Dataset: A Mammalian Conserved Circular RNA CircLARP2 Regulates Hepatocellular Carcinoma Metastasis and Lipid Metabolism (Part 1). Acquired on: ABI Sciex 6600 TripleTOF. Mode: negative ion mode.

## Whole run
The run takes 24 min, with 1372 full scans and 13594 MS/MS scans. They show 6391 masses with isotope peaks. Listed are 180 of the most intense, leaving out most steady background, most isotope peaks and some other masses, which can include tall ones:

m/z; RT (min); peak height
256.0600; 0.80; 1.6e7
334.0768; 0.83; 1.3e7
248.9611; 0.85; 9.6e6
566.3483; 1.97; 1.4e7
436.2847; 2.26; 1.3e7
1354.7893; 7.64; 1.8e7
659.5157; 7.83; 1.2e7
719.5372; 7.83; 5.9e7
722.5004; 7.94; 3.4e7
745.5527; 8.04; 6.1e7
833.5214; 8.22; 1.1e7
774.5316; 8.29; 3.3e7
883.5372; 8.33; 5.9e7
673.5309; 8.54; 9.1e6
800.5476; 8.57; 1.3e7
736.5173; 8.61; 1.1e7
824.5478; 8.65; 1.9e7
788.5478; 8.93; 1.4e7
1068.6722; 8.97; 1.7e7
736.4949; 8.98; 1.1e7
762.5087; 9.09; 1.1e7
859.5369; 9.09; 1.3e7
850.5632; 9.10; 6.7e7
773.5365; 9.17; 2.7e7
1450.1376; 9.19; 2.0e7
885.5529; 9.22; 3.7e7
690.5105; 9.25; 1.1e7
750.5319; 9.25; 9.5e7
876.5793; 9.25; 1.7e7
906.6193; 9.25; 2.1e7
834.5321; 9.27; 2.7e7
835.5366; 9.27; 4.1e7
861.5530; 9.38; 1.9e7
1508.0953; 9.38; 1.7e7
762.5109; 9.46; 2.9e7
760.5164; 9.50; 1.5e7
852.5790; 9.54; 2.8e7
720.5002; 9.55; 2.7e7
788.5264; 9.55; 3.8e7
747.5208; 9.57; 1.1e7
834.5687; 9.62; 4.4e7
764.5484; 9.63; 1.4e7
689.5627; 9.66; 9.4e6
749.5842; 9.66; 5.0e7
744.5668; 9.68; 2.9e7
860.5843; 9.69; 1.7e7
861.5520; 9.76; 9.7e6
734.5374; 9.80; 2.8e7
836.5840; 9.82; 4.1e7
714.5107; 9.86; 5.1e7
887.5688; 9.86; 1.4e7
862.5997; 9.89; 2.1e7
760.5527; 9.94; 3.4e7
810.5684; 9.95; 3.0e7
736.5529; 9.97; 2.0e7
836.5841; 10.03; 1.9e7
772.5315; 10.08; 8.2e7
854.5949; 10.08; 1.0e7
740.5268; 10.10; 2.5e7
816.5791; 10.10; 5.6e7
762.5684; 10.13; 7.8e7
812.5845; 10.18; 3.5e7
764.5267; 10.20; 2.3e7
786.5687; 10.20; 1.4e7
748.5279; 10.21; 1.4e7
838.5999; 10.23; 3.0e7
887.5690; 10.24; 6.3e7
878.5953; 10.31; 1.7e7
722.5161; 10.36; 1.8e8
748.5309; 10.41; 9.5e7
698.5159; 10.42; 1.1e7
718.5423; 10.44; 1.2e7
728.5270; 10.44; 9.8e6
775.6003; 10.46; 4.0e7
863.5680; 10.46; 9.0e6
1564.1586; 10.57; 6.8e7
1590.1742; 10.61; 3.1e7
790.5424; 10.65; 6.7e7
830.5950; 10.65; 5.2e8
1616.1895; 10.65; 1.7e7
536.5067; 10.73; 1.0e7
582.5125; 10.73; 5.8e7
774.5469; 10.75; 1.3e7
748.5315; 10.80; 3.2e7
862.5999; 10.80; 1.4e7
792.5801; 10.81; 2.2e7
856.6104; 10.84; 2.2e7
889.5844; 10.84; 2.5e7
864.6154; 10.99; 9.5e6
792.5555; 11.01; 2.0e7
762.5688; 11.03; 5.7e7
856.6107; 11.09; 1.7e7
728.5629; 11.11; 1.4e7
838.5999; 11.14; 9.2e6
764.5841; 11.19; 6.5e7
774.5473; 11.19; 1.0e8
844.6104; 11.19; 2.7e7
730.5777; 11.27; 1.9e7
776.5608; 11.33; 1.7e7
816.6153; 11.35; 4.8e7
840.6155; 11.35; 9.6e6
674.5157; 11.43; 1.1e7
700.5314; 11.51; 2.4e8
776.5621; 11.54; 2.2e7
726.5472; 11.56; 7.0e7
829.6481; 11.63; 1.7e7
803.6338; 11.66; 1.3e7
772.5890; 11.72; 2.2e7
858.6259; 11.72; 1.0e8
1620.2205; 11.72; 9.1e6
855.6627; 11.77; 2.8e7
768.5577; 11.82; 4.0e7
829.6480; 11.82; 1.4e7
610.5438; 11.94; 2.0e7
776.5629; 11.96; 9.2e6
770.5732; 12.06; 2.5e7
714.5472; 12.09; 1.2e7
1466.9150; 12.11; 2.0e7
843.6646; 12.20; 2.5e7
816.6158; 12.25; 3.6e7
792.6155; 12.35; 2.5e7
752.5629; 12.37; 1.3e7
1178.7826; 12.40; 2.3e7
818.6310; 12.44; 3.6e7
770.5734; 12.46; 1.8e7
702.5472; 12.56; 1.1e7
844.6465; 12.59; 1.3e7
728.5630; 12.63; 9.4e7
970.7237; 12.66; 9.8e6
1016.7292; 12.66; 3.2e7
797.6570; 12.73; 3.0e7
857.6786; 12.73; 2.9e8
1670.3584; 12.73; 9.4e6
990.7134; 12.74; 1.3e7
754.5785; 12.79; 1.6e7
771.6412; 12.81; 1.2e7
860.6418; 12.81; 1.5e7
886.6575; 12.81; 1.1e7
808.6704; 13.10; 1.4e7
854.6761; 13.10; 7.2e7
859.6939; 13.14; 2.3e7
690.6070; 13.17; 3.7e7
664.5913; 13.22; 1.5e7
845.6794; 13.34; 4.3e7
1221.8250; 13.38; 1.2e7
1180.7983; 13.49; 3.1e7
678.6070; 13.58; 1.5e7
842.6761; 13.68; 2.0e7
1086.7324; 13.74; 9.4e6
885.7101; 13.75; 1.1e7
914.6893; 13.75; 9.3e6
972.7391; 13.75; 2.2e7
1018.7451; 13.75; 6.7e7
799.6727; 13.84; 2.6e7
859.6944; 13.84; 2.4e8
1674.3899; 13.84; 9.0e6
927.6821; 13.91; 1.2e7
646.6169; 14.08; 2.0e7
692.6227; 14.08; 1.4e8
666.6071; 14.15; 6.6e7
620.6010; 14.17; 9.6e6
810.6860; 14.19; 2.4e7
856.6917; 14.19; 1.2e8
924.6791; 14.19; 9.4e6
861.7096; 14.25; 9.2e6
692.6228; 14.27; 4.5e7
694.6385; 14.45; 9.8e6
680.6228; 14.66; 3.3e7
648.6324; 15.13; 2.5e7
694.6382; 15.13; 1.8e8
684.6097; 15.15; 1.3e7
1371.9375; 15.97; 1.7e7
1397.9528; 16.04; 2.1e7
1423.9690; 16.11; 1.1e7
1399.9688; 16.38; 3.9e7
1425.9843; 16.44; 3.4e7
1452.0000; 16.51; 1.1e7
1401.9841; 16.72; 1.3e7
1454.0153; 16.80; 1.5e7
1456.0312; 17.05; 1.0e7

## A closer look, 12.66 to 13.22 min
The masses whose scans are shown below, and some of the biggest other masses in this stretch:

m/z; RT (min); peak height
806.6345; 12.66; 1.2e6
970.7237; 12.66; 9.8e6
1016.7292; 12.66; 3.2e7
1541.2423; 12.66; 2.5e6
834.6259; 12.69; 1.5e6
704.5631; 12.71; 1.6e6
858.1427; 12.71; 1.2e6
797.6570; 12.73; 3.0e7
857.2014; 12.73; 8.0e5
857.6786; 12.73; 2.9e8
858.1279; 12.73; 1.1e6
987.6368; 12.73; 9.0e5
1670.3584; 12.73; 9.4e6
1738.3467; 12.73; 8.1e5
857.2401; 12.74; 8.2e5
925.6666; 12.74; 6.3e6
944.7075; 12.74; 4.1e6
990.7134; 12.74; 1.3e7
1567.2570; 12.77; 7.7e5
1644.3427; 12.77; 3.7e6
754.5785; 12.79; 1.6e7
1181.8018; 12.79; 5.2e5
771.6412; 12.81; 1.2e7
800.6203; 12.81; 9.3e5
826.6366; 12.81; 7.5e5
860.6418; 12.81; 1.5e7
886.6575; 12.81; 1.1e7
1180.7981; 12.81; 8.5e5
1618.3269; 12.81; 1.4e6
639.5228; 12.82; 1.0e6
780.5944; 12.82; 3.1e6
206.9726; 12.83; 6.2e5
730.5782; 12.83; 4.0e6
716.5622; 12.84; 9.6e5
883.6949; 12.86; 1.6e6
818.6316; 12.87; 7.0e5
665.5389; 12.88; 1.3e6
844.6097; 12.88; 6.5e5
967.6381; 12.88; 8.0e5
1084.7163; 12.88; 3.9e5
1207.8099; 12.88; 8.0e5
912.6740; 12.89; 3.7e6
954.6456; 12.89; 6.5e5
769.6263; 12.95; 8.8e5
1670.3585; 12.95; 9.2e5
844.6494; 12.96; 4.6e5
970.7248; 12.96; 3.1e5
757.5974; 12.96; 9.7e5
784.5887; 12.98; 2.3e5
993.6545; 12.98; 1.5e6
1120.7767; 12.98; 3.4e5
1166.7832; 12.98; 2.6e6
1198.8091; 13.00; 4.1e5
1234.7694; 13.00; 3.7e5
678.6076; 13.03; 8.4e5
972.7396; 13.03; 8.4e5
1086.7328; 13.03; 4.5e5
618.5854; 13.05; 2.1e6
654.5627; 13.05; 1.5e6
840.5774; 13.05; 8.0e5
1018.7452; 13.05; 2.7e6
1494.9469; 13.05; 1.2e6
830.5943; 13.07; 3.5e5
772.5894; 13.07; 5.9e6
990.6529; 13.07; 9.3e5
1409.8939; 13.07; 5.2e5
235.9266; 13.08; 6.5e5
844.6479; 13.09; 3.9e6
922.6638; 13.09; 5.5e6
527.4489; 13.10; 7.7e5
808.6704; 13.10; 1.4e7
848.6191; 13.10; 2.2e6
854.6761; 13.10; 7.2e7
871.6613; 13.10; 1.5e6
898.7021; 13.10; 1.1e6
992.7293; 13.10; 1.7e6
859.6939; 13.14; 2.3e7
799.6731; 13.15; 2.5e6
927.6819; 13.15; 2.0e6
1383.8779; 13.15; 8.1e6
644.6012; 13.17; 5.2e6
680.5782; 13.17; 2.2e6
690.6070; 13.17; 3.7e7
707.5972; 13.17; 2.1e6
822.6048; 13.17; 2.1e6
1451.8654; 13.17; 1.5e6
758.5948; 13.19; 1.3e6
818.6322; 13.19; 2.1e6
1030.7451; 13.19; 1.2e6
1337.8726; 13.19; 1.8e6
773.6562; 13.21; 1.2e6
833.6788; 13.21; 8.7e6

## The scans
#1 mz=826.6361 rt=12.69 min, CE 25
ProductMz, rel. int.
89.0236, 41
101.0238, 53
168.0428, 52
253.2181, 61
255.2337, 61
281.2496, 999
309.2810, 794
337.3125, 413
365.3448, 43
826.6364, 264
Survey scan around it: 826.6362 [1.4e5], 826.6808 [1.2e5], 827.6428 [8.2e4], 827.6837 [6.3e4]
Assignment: Tentative composition C47H89NO8P-.
Assigned peaks: 101.0238 C4H5O3- | 168.0428 C4H11NO4P- | 253.2181 C16H29O2- | 255.2337 C16H31O2- | 281.2496 C18H33O2- | 309.2810 C20H37O2- | 337.3125 C22H41O2- | 826.6364 C47H89NO8P- precursor

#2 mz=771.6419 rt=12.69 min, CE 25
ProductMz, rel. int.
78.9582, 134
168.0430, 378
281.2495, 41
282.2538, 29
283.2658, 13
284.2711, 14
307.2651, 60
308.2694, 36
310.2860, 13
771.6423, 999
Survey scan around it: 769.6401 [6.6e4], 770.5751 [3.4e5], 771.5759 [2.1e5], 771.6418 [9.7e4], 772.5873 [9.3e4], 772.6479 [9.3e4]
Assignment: C44H88N2O6P-; most likely C44H89N2O6P as [M-H]-. No structure assigned. Class: Sphingolipids. The spectrum may be mixed.
Assigned peaks: 168.0430 C4H11NO4P- | 281.2495 C18H33O2- | 307.2651 C20H35O2- | 771.6423 C44H88N2O6P- precursor

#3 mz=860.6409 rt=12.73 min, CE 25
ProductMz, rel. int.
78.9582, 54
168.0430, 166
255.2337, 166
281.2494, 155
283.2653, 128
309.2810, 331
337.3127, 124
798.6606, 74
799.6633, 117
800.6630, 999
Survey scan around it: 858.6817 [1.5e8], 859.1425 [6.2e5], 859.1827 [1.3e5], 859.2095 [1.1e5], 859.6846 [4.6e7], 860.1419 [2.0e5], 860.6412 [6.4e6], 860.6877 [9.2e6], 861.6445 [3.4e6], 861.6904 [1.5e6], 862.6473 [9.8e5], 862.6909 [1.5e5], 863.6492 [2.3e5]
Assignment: Tentative composition C47H91NO10P-. The spectrum may be mixed.

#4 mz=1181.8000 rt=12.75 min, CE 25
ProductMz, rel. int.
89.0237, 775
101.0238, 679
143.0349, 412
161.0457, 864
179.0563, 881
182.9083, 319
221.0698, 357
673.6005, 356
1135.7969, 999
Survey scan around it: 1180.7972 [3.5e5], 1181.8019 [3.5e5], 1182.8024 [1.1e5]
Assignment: The ion is C61H114NO20-. Class: Sphingolipids. The selected precursor is its M+1 isotope peak.

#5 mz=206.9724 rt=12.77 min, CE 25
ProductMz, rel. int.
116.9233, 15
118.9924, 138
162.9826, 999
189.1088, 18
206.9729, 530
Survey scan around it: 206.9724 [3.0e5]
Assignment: Reads as inorganic or metal-containing ion. A better scan would help confirm this.

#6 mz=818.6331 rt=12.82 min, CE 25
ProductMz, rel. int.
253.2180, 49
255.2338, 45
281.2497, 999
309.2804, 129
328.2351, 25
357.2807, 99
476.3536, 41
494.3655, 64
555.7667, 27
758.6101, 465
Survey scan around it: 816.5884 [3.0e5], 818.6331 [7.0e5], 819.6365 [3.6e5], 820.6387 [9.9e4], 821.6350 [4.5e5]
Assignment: A weak lead: PC O-36:1, C44H88NO7P, [M+HCOO]-.
Assigned peaks: 253.2180 C16H29O2- | 255.2338 C16H31O2- | 281.2497 C18H33O2- | 309.2804 C20H37O2- | 357.2807 C24H37O2- | 476.3536 C25H51NO5P- | 758.6101 C43H85NO7P- (loss of C2H4O2)

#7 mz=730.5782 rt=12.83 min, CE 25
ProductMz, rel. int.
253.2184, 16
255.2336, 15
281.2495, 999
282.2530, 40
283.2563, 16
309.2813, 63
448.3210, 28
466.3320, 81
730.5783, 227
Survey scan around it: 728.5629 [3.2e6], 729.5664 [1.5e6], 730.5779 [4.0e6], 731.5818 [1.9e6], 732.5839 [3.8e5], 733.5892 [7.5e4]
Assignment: The ion is C41H81NO7P-. Class: Glycerophospholipids.
Assigned peaks: 281.2495 C18H33O2- | 309.2813 C20H37O2- | 466.3320 C23H49NO6P- | 730.5783 C41H81NO7P- precursor

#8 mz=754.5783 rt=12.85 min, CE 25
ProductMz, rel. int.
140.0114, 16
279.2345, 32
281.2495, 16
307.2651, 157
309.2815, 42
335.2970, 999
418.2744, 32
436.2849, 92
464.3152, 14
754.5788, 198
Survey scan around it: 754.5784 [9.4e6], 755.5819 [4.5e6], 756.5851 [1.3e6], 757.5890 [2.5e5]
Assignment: The ion is C43H81NO7P-. Class: Glycerophospholipids.
Assigned peaks: 307.2651 C20H35O2- | 309.2815 C20H37O2- | 335.2970 C22H39O2- | 436.2849 C21H43NO6P- | 754.5788 C43H81NO7P- precursor

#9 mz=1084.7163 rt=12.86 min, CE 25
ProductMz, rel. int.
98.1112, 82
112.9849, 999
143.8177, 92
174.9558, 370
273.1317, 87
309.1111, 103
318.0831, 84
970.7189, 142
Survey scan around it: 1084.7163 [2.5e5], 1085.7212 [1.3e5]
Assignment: Tentative composition C56H103NNaO17-. This ion alone may not settle the call.

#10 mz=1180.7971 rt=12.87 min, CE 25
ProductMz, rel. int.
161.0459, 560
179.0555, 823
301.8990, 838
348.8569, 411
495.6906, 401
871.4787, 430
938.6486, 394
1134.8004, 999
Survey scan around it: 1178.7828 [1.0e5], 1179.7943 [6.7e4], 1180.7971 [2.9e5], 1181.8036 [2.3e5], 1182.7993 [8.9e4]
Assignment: Tentative composition C61H114NO20-.

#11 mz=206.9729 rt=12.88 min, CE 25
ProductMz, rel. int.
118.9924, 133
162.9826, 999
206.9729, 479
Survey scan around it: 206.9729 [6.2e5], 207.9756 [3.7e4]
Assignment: Reads as inorganic or metal-containing ion. A better scan would help confirm this.

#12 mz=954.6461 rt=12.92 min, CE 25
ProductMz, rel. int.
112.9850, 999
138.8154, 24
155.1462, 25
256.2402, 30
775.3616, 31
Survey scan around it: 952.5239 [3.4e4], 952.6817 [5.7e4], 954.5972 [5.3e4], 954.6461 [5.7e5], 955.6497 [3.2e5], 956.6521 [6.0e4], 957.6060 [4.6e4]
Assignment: Tentative composition C50H94NNaO12P-. This ion alone may not settle the call.
Assigned peaks: 112.9850 C2H2NaO4-

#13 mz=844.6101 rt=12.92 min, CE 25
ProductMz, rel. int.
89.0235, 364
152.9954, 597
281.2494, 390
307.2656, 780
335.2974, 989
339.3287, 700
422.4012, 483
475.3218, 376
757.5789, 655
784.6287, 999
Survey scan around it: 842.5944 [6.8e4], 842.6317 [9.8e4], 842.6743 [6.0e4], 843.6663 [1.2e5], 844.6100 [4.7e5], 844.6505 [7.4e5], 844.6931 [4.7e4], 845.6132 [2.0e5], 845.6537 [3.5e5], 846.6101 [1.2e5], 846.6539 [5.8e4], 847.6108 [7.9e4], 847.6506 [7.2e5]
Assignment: The ion is C46H87NO10P-. The spectrum may be mixed.
Assigned peaks: 152.9954 C3H6O5P- | 281.2494 C18H33O2- | 307.2656 C20H35O2- | 335.2974 C22H39O2- | 339.3287 C22H43O2- | 422.4012 C27H52NO2- | 475.3218 C25H48O6P- | 757.5789 C43H82O8P- (loss of C3H5NO2)

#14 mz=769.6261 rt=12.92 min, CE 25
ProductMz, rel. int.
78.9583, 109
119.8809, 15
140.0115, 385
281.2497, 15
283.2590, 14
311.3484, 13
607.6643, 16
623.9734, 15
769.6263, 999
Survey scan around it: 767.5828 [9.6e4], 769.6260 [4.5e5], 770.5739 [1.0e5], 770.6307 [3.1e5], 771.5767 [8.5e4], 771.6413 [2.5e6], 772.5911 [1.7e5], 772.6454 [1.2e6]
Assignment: Probably PE-Cer 42:2;O2, C44H87N2O6P, as [M-H]-.
Assigned peaks: 140.0115 C2H7NO4P- | 769.6263 C44H86N2O6P- precursor

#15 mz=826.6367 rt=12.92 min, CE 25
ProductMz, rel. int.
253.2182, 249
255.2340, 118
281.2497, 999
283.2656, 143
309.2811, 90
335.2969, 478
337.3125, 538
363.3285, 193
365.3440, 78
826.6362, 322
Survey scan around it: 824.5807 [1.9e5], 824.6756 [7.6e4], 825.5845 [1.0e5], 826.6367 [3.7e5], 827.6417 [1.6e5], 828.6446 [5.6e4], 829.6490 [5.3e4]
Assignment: The ion is C47H89NO8P-. Class: Glycerophospholipids. A better scan would help confirm this.
Assigned peaks: 253.2182 C16H29O2- | 255.2340 C16H31O2- | 281.2497 C18H33O2- | 283.2656 C18H35O2- | 309.2811 C20H37O2- | 335.2969 C22H39O2- | 337.3125 C22H41O2- | 363.3285 C24H43O2- | 365.3440 C24H45O2- | 826.6362 C47H89NO8P- precursor

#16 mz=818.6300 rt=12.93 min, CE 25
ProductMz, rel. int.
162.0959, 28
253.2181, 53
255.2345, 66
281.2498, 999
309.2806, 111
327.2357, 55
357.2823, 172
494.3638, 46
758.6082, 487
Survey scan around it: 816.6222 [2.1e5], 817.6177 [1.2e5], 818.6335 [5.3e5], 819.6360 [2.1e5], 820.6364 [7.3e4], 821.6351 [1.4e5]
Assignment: A weak lead: PC O-36:1, C44H88NO7P, [M+HCOO]-.
Assigned peaks: 253.2181 C16H29O2- | 255.2345 C16H31O2- | 281.2498 C18H33O2- | 309.2806 C20H37O2- | 494.3638 C25H53NO6P- | 758.6082 C43H85NO7P- (loss of C2H4O2)

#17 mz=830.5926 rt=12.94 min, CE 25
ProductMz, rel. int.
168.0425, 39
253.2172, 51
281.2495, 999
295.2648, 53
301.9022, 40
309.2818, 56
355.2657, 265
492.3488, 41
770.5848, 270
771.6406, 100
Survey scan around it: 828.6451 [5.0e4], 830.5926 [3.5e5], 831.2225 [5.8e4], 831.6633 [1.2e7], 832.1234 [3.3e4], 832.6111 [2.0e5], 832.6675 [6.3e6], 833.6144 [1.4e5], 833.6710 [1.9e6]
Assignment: Tentative composition C45H85NO10P-. Class: Glycerophospholipids.
Assigned peaks: 253.2172 C16H29O2- | 281.2495 C18H33O2- | 295.2648 C19H35O2- | 309.2818 C20H37O2- | 355.2657 C24H35O2- | 492.3488 C25H51NO6P- | 770.5848 C44H83O8P-•

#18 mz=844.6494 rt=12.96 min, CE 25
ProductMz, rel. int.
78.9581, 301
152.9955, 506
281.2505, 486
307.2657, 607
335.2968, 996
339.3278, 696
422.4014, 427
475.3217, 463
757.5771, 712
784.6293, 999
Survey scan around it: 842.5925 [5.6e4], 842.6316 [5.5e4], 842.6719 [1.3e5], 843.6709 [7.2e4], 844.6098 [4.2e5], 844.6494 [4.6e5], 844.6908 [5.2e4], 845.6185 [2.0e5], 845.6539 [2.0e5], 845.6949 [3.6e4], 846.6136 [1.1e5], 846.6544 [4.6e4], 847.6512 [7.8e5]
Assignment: Tentative composition C47H91NO9P-. The spectrum may be mixed.
Assigned peaks: 152.9955 C3H6O5P- | 307.2657 C20H35O2- | 335.2968 C22H39O2- | 339.3278 C22H43O2- | 422.4014 C27H52NO2- | 475.3217 C25H48O6P- | 757.5771 C43H82O8P- (loss of C4H9NO)

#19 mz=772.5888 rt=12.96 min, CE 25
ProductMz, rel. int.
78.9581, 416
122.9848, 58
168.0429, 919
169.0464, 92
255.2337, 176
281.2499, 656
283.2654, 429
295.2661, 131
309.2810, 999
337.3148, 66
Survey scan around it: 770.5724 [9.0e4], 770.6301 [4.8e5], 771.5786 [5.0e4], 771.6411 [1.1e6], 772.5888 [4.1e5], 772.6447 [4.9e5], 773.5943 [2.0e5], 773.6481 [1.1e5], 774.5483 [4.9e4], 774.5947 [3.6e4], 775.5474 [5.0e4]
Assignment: C43H83NO8P-; most likely C43H84NO8P as [M-H]-. No structure assigned. The spectrum may be mixed.
Assigned peaks: 122.9848 C2H4O4P- | 168.0429 C4H11NO4P- | 255.2337 C16H31O2- | 281.2499 C18H33O2- | 283.2654 C18H35O2- | 295.2661 C19H35O2- | 309.2810 C20H37O2-
Candidates for C43H84NO8P [M-H]-, with the chance of each: 0.07 CCCCCCC=CCCCCCCCCCCCC(=O)OC(COC(=O)CCCCCCCCCCCCCCC)COP(=O)(O)OCCN(C)C | 0.07 PE-NMe2(18:1(11Z)/18:0), CCCCCCC=CCCCCCCCCCC(=O)OCC(COP(=O)(O)OCCN(C)C)OC(=O)CCCCCCCCCCCCCCCCC | 0.05 PE-NMe2(14:0/22:1(13Z)), CCCCCCCCC=CCCCCCCCCCCCC(=O)OC(COC(=O)CCCCCCCCCCCCC)COP(=O)(O)OCCN(C)C | 0.04 PE-NMe2(20:1(11Z)/16:0), CCCCCCCCC=CCCCCCCCCCC(=O)OCC(COP(=O)(O)OCCN(C)C)OC(=O)CCCCCCCCCCCCCCC | 0.77 something else

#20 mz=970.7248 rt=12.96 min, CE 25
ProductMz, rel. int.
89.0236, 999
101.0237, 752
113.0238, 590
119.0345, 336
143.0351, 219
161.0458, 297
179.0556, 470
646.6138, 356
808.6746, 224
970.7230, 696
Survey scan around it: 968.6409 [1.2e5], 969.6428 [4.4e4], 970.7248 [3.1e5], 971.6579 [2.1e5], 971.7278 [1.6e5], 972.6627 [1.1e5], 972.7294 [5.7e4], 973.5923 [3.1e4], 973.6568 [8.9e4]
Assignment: The ion is C54H100NO13-.

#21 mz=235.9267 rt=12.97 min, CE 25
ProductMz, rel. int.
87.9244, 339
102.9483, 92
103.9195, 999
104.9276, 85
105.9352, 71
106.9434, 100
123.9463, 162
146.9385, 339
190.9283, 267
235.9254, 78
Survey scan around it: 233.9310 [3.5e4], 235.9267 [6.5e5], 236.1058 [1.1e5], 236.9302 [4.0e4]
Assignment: Reads as inorganic or metal-containing ion.

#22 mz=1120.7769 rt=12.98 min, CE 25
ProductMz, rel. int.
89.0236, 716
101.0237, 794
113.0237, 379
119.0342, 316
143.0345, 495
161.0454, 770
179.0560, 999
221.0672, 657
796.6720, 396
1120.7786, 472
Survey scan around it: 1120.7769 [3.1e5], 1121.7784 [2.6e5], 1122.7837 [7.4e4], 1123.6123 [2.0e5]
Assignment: [M-H]- of C59H111NO18; a weak lead is CCCCCCCCCCCCCCC=CC(O)C(COC1OC(COC2OC(CO)C(OC3OC(CO)C(O)C(O)C3O)C(O)C2O)C(O)C(O)C1O)NC(=O)CCCCCCCCCCCCCCCCCCCCC or something close to it. Class: Sphingolipids.
Assigned peaks: 143.0345 C6H7O4- | 161.0454 C6H9O5- | 179.0560 C6H11O6- | 221.0672 C8H13O7- | 796.6720 C47H90NO8- | 1120.7786 C59H110NO18- precursor
Candidates for C59H111NO18 [M-H]-, with the chance of each: 0.10 CCCCCCCCCCCCCCC=CC(O)C(COC1OC(COC2OC(CO)C(OC3OC(CO)C(O)C(O)C3O)C(O)C2O)C(O)C(O)C1O)NC(=O)CCCCCCCCCCCCCCCCCCCCC | 0.08 CCCCCCCCCCCCCC=CC(O)C(COC1OC(CO)C(OC2OC(CO)C(OC3OC(CO)C(O)C(O)C3O)C(O)C2O)C(O)C1O)NC(=O)CCCCCCCCCCCCCCCCCCCCCC | 0.07 CCCCCCCCCCCCCCCCCCCCCC(=O)NC(COC1OC(COC2OC(COC3OC(CO)C(O)C(O)C3O)C(O)C(O)C2O)C(O)C(O)C1O)C(O)C=CCCCCCCCCCCCC(C)C | 0.04 CCCCCCCCCCCCCC=CC(O)C(COC1OC(COC2OC(COC3OC(CO)C(O)C(O)C3O)C(O)C(O)C2O)C(O)C(O)C1O)NC(=O)CCCCCCCCCCCCCCCCCCCCCC (in silico) | 0.71 something else

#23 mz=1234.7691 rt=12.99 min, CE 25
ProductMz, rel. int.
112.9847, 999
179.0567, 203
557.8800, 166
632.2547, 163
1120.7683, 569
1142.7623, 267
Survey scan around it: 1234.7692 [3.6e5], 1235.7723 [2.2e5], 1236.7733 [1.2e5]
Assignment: Appears at about the same time as scan 22, and the two masses fit one molecule, C59H111NO18, as [M-H]- there and [M+CF3COO]- here. Going by this scan only: Tentative composition C61H113NNaO22-. This ion alone may not settle the call.

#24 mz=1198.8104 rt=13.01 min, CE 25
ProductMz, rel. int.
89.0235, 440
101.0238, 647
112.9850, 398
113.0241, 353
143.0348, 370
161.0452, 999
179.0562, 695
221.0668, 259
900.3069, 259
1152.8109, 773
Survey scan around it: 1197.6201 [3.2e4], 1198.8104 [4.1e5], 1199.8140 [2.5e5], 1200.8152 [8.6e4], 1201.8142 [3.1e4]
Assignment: Tentative composition C61H116NO21-.
Assigned peaks: 101.0238 C4H5O3- | 113.0241 C5H5O3- | 143.0348 C6H7O4- | 161.0452 C6H9O5- | 179.0562 C6H11O6- | 221.0668 C8H13O7-

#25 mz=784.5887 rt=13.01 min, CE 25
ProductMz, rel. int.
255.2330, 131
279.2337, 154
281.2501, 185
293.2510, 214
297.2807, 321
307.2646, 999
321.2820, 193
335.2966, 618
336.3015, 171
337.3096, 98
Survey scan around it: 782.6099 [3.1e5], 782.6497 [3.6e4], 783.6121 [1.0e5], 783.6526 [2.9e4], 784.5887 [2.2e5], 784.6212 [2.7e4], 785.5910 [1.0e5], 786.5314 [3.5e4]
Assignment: Tentative composition C44H83NO8P-.
Assigned peaks: 255.2330 C16H31O2- | 279.2337 C18H31O2- | 281.2501 C18H33O2- | 297.2807 C19H37O2- | 307.2646 C20H35O2- | 335.2966 C22H39O2-

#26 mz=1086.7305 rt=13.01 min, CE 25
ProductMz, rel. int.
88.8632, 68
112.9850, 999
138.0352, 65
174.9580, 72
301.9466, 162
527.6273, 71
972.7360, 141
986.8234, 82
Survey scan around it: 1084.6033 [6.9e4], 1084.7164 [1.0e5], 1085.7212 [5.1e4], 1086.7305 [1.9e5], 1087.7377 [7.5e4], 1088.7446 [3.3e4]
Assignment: Tentative composition C56H105NNaO17-. This ion alone may not settle the call.

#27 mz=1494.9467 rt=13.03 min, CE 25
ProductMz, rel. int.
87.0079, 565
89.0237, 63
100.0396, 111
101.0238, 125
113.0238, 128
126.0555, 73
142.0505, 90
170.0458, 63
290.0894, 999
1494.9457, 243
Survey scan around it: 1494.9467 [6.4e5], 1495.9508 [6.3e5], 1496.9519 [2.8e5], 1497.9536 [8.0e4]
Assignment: [M-H]- of C75H137N3O26; a weak lead is GM2 d20:1/24:0, CCCCCCCCCCCCCCCC=CC(O)C(COC1OC(CO)C(OC2OC(CO)C(OC3OC(CO)C(O)C(O)C3NC(C)=O)C(OC3(C(=O)O)CC(O)C(NC(C)=O)C(C(O)C(O)CO)O3)C2O)C(O)C1O)NC(=O)CCCCCCCCCCCCCCCCCCCCCCC or something close to it.
Assigned peaks: 101.0238 C4H5O3- | 113.0238 C3H3N3O2-• | 126.0555 C6H8NO2- | 142.0505 C6H8NO3- | 170.0458 C7H8NO4- | 290.0894 C11H16NO8- | 1494.9457 C75H136N3O26- precursor

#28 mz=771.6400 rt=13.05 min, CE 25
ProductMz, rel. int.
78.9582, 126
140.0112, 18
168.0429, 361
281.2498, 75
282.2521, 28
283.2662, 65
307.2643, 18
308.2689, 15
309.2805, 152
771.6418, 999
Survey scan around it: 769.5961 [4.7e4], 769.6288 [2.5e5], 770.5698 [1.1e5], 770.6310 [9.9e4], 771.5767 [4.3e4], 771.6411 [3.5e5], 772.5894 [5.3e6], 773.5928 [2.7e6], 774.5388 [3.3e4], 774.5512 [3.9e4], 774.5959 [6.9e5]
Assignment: Probably SM 39:1;O2, C44H89N2O6P, as [M-H]-. A better scan would help confirm this.
Assigned peaks: 168.0429 C4H11NO4P- | 281.2498 C18H33O2- | 307.2643 C20H35O2- | 309.2805 C20H37O2- | 771.6418 C44H88N2O6P- precursor

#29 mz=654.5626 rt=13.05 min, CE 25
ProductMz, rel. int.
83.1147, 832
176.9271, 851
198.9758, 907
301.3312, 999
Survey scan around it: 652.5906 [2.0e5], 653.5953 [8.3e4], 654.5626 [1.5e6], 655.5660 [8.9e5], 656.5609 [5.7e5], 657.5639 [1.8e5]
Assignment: The ion is C40H77ClNO3-. This ion alone may not settle the call. Much of the strong signal is not assigned to this ion.

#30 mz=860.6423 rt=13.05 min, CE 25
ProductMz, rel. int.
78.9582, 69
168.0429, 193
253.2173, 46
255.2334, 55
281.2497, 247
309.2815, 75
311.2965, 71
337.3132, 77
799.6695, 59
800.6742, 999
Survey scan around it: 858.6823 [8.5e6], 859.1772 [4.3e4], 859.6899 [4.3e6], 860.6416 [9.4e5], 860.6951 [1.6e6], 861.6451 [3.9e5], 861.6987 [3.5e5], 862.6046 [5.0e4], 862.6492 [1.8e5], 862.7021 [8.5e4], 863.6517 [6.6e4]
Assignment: Tentative composition C47H91NO10P-. Much of the strong signal is not assigned to this ion. The spectrum may be mixed.

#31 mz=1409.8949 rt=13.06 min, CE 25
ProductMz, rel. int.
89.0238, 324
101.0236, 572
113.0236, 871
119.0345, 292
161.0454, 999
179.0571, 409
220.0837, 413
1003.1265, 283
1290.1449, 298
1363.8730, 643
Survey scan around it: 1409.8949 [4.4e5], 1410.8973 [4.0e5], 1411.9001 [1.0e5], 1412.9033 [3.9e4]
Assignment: Tentative composition C71H129N2O25-.

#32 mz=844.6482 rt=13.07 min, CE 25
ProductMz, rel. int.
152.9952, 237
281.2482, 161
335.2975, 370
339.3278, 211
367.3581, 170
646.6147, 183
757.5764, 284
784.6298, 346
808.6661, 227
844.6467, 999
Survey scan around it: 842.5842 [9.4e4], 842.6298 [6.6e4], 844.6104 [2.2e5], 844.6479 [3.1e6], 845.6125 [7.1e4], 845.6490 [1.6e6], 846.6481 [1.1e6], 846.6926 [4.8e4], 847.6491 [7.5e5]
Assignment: C47H91NO9P-; most likely C46H90NO7P as [M+HCOO]-. No structure assigned. Class: Glycerophospholipids. A better scan would help confirm this.
Assigned peaks: 335.2975 C22H39O2- | 339.3278 C22H43O2- | 646.6147 C42H80NO3- (loss of C5H11O6P) | 757.5764 C43H82O8P- (loss of C4H9NO) | 844.6467 C47H91NO9P- precursor

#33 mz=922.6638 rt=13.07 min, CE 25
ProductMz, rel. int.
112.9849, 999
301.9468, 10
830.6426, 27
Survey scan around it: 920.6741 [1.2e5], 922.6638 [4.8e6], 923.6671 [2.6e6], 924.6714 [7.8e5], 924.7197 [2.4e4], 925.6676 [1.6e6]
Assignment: Tentative composition C50H91F3NO10-. This ion alone may not settle the call.

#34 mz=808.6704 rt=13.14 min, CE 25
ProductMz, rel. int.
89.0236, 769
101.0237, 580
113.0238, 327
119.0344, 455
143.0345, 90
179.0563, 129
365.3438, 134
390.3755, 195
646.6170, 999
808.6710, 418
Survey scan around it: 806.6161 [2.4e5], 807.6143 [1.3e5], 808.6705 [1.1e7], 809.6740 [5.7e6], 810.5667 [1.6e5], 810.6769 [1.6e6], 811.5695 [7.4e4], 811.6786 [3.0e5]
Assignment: Lipid HexCer 42:2;O2 (C48H91NO8, [M-H]-); chains and positions are not fixed.
Assigned peaks: 113.0238 C5H5O3- | 119.0344 C4H7O4- | 143.0345 C6H7O4- | 179.0563 C6H11O6- | 365.3438 C24H45O2- | 390.3755 C26H48NO- | 646.6170 C42H80NO3- (loss of C6H10O5) | 808.6710 C48H90NO8- precursor

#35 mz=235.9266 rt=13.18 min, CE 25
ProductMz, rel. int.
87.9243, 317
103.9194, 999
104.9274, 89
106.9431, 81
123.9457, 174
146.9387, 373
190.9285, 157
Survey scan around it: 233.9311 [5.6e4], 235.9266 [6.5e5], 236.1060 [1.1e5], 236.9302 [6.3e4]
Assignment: Reads as inorganic or metal-containing ion.

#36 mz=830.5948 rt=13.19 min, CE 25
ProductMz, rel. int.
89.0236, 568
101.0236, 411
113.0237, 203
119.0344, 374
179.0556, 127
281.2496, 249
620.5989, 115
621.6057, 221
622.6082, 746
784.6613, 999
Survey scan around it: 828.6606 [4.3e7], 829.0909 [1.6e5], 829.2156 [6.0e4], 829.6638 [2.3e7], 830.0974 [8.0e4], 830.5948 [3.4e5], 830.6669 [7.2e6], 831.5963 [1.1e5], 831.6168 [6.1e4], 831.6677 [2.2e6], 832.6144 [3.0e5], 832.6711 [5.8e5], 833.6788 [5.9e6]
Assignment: The ion is C45H85NO10P-. A better scan would help confirm this. The spectrum may be mixed.

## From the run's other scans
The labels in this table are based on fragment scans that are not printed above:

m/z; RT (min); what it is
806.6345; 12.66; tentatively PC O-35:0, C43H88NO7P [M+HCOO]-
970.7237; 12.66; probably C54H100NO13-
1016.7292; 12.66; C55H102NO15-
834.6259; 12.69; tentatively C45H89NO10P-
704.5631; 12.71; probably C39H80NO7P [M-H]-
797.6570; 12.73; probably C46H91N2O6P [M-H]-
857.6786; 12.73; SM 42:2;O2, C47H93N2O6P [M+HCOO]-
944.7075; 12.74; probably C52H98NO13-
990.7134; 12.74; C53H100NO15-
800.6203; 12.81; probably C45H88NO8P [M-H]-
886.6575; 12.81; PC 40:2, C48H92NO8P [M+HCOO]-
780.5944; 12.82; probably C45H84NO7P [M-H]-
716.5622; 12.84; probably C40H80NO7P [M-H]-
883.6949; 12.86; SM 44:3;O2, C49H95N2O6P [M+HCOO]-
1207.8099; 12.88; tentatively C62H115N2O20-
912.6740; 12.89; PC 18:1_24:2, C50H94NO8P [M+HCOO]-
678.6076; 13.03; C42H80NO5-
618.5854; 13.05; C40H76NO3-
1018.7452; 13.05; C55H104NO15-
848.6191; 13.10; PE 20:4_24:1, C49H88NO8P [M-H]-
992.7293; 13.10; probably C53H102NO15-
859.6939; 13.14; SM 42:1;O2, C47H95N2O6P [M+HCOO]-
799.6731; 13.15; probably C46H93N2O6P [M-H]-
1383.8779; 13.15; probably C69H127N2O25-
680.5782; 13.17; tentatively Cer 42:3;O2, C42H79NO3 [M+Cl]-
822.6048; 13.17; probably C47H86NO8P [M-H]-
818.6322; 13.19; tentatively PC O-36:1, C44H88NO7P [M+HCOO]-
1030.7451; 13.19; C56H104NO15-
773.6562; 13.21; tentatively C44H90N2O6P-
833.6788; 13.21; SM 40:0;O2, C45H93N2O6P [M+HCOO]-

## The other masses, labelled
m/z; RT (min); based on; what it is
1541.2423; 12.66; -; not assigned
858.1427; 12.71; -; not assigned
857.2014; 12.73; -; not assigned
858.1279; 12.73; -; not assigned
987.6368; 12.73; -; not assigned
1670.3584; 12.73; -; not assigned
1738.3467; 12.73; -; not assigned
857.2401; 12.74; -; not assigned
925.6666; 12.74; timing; probably [M+HCOO+HCOONa]- of the molecule that gives 857.6786 (SM 42:2;O2)
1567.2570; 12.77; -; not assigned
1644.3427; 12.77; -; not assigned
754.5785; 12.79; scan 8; C43H81NO7P-
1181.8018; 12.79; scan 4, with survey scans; probably an isotope peak of 1180.7981
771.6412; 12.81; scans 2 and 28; likely SM 39:1;O2, C44H89N2O6P [M-H]-
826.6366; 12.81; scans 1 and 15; tentatively C47H89NO8P-
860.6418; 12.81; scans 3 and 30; tentatively C47H91NO10P- (the spectrum may be mixed)
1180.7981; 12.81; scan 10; tentatively C61H114NO20-
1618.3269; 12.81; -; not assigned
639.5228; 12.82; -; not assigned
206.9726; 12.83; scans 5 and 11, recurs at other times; probably an inorganic or metal-containing ion (perhaps background, or a peak's tail)
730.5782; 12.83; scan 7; C41H81NO7P-
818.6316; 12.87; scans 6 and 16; tentatively PC O-36:1, C44H88NO7P [M+HCOO]-
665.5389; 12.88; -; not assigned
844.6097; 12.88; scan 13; C46H87NO10P- (the spectrum may be mixed)
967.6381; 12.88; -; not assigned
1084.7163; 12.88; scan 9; tentatively C56H103NNaO17-
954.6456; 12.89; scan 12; tentatively C50H94NNaO12P-
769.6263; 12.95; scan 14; likely PE-Cer 42:2;O2, C44H87N2O6P [M-H]-
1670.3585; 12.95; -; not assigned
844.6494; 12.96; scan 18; tentatively C47H91NO9P- (the spectrum may be mixed)
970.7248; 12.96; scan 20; probably C54H100NO13-
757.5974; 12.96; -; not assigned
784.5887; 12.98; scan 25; tentatively C44H83NO8P-
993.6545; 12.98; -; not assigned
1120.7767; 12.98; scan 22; tentatively CCCCCCCCCCCCCCC=CC(O)C(COC1OC(COC2OC(CO)C(OC3OC(CO)C(O)C(O)C3O)C(O)C2O)C(O)C(O)C1O)NC(=O)CCCCCCCCCCCCCCCCCCCCC or an isomer, C59H111NO18 [M-H]-
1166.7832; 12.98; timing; probably [M+HCOO]- of the molecule that gives 1120.7767 (C59H111NO18)
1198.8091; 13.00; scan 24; tentatively C61H116NO21-
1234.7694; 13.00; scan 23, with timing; tentatively C61H113NNaO22-, though it may just be [M+CF3COO]- of the molecule that gives 1120.7767 (C59H111NO18)
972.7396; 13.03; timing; probably an in-source fragment of the molecule that gives 1086.7328 (tentatively C56H105NNaO17-)
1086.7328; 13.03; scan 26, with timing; probably [M+HCOO+HCOONa]- of the molecule that gives 1018.7452 (C54H103NO13)
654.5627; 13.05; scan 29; probably C40H77ClNO3- (the spectrum may be mixed)
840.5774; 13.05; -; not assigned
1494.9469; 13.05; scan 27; tentatively GM2 d20:1/24:0 or an isomer, C75H137N3O26 [M-H]-
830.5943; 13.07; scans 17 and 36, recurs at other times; tentatively C45H85NO10P- (perhaps background, or a peak's tail)
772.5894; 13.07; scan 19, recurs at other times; probably C43H84NO8P [M-H]- (the spectrum may be mixed) (perhaps background, or a peak's tail)
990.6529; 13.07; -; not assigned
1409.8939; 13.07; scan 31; tentatively C71H129N2O25-
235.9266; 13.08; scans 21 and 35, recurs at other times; probably an inorganic or metal-containing ion (perhaps background, or a peak's tail)
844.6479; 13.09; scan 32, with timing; probably C46H90NO7P [M+HCOO]-, though it may just be [M+Cl]- of the molecule that gives 808.6704 (HexCer 42:2;O2)
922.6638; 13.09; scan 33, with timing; probably [M+CF3COO]- of the molecule that gives 808.6704 (HexCer 42:2;O2)
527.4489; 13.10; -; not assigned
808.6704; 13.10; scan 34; HexCer 42:2;O2, C48H91NO8 [M-H]-
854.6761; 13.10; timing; probably [M+HCOO]- of the molecule that gives 808.6704 (HexCer 42:2;O2)
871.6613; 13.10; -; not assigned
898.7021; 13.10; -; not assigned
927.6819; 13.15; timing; probably [M+HCOO+HCOONa]- of the molecule that gives 859.6939 (SM 42:1;O2)
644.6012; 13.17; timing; probably [M-H]- of the molecule that gives 680.5782 (tentatively Cer 42:3;O2)
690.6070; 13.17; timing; probably [M+HCOO]- of the molecule that gives 680.5782 (tentatively Cer 42:3;O2)
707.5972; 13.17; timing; probably [M+NO3]- of the molecule that gives 680.5782 (tentatively Cer 42:3;O2)
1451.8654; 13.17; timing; probably [M+HCOO+HCOONa]- of the molecule that gives 1383.8779 (C68H126N2O23)
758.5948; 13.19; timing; probably [M+CF3COO]- of the molecule that gives 680.5782 (tentatively Cer 42:3;O2)
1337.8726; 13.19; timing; probably [M-H]- of the molecule that gives 1383.8779 (C68H126N2O23)

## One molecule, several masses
- At 12.73 min, 2 masses probably come from one molecule, SM 42:2;O2 (C47H93N2O6P): 857.6786 [M+HCOO]- and 925.6666 [M+HCOO+HCOONa]-.
- At 12.98 min, 2 masses probably come from one molecule, tentatively CCCCCCCCCCCCCCC=CC(O)C(COC1OC(COC2OC(CO)C(OC3OC(CO)C(O)C(O)C3O)C(O)C2O)C(O)C(O)C1O)NC(=O)CCCCCCCCCCCCCCCCCCCCC or an isomer (C59H111NO18): 1120.7767 [M-H]- and 1166.7832 [M+HCOO]-.
- At 13.05 min, 2 masses probably come from one molecule, C54H103NO13: 1018.7452 [M+HCOO]- and 1086.7328 [M+HCOO+HCOONa]-.
- At 13.10 min, 3 masses probably come from one molecule, HexCer 42:2;O2 (C48H91NO8): 808.6704 [M-H]-, 854.6761 [M+HCOO]- and 922.6638 [M+CF3COO]-.
- At 13.14 min, 2 masses probably come from one molecule, SM 42:1;O2 (C47H95N2O6P): 859.6939 [M+HCOO]- and 927.6819 [M+HCOO+HCOONa]-.
- At 13.15 min, 3 masses probably come from one molecule, C68H126N2O23: 1383.8779 [M+HCOO]-, 1337.8726 [M-H]- and 1451.8654 [M+HCOO+HCOONa]-.
- At 13.17 min, 5 masses probably come from one molecule, tentatively Cer 42:3;O2 (C42H79NO3): 680.5782 [M+Cl]-, 644.6012 [M-H]-, 690.6070 [M+HCOO]-, 707.5972 [M+NO3]- and 758.5948 [M+CF3COO]-.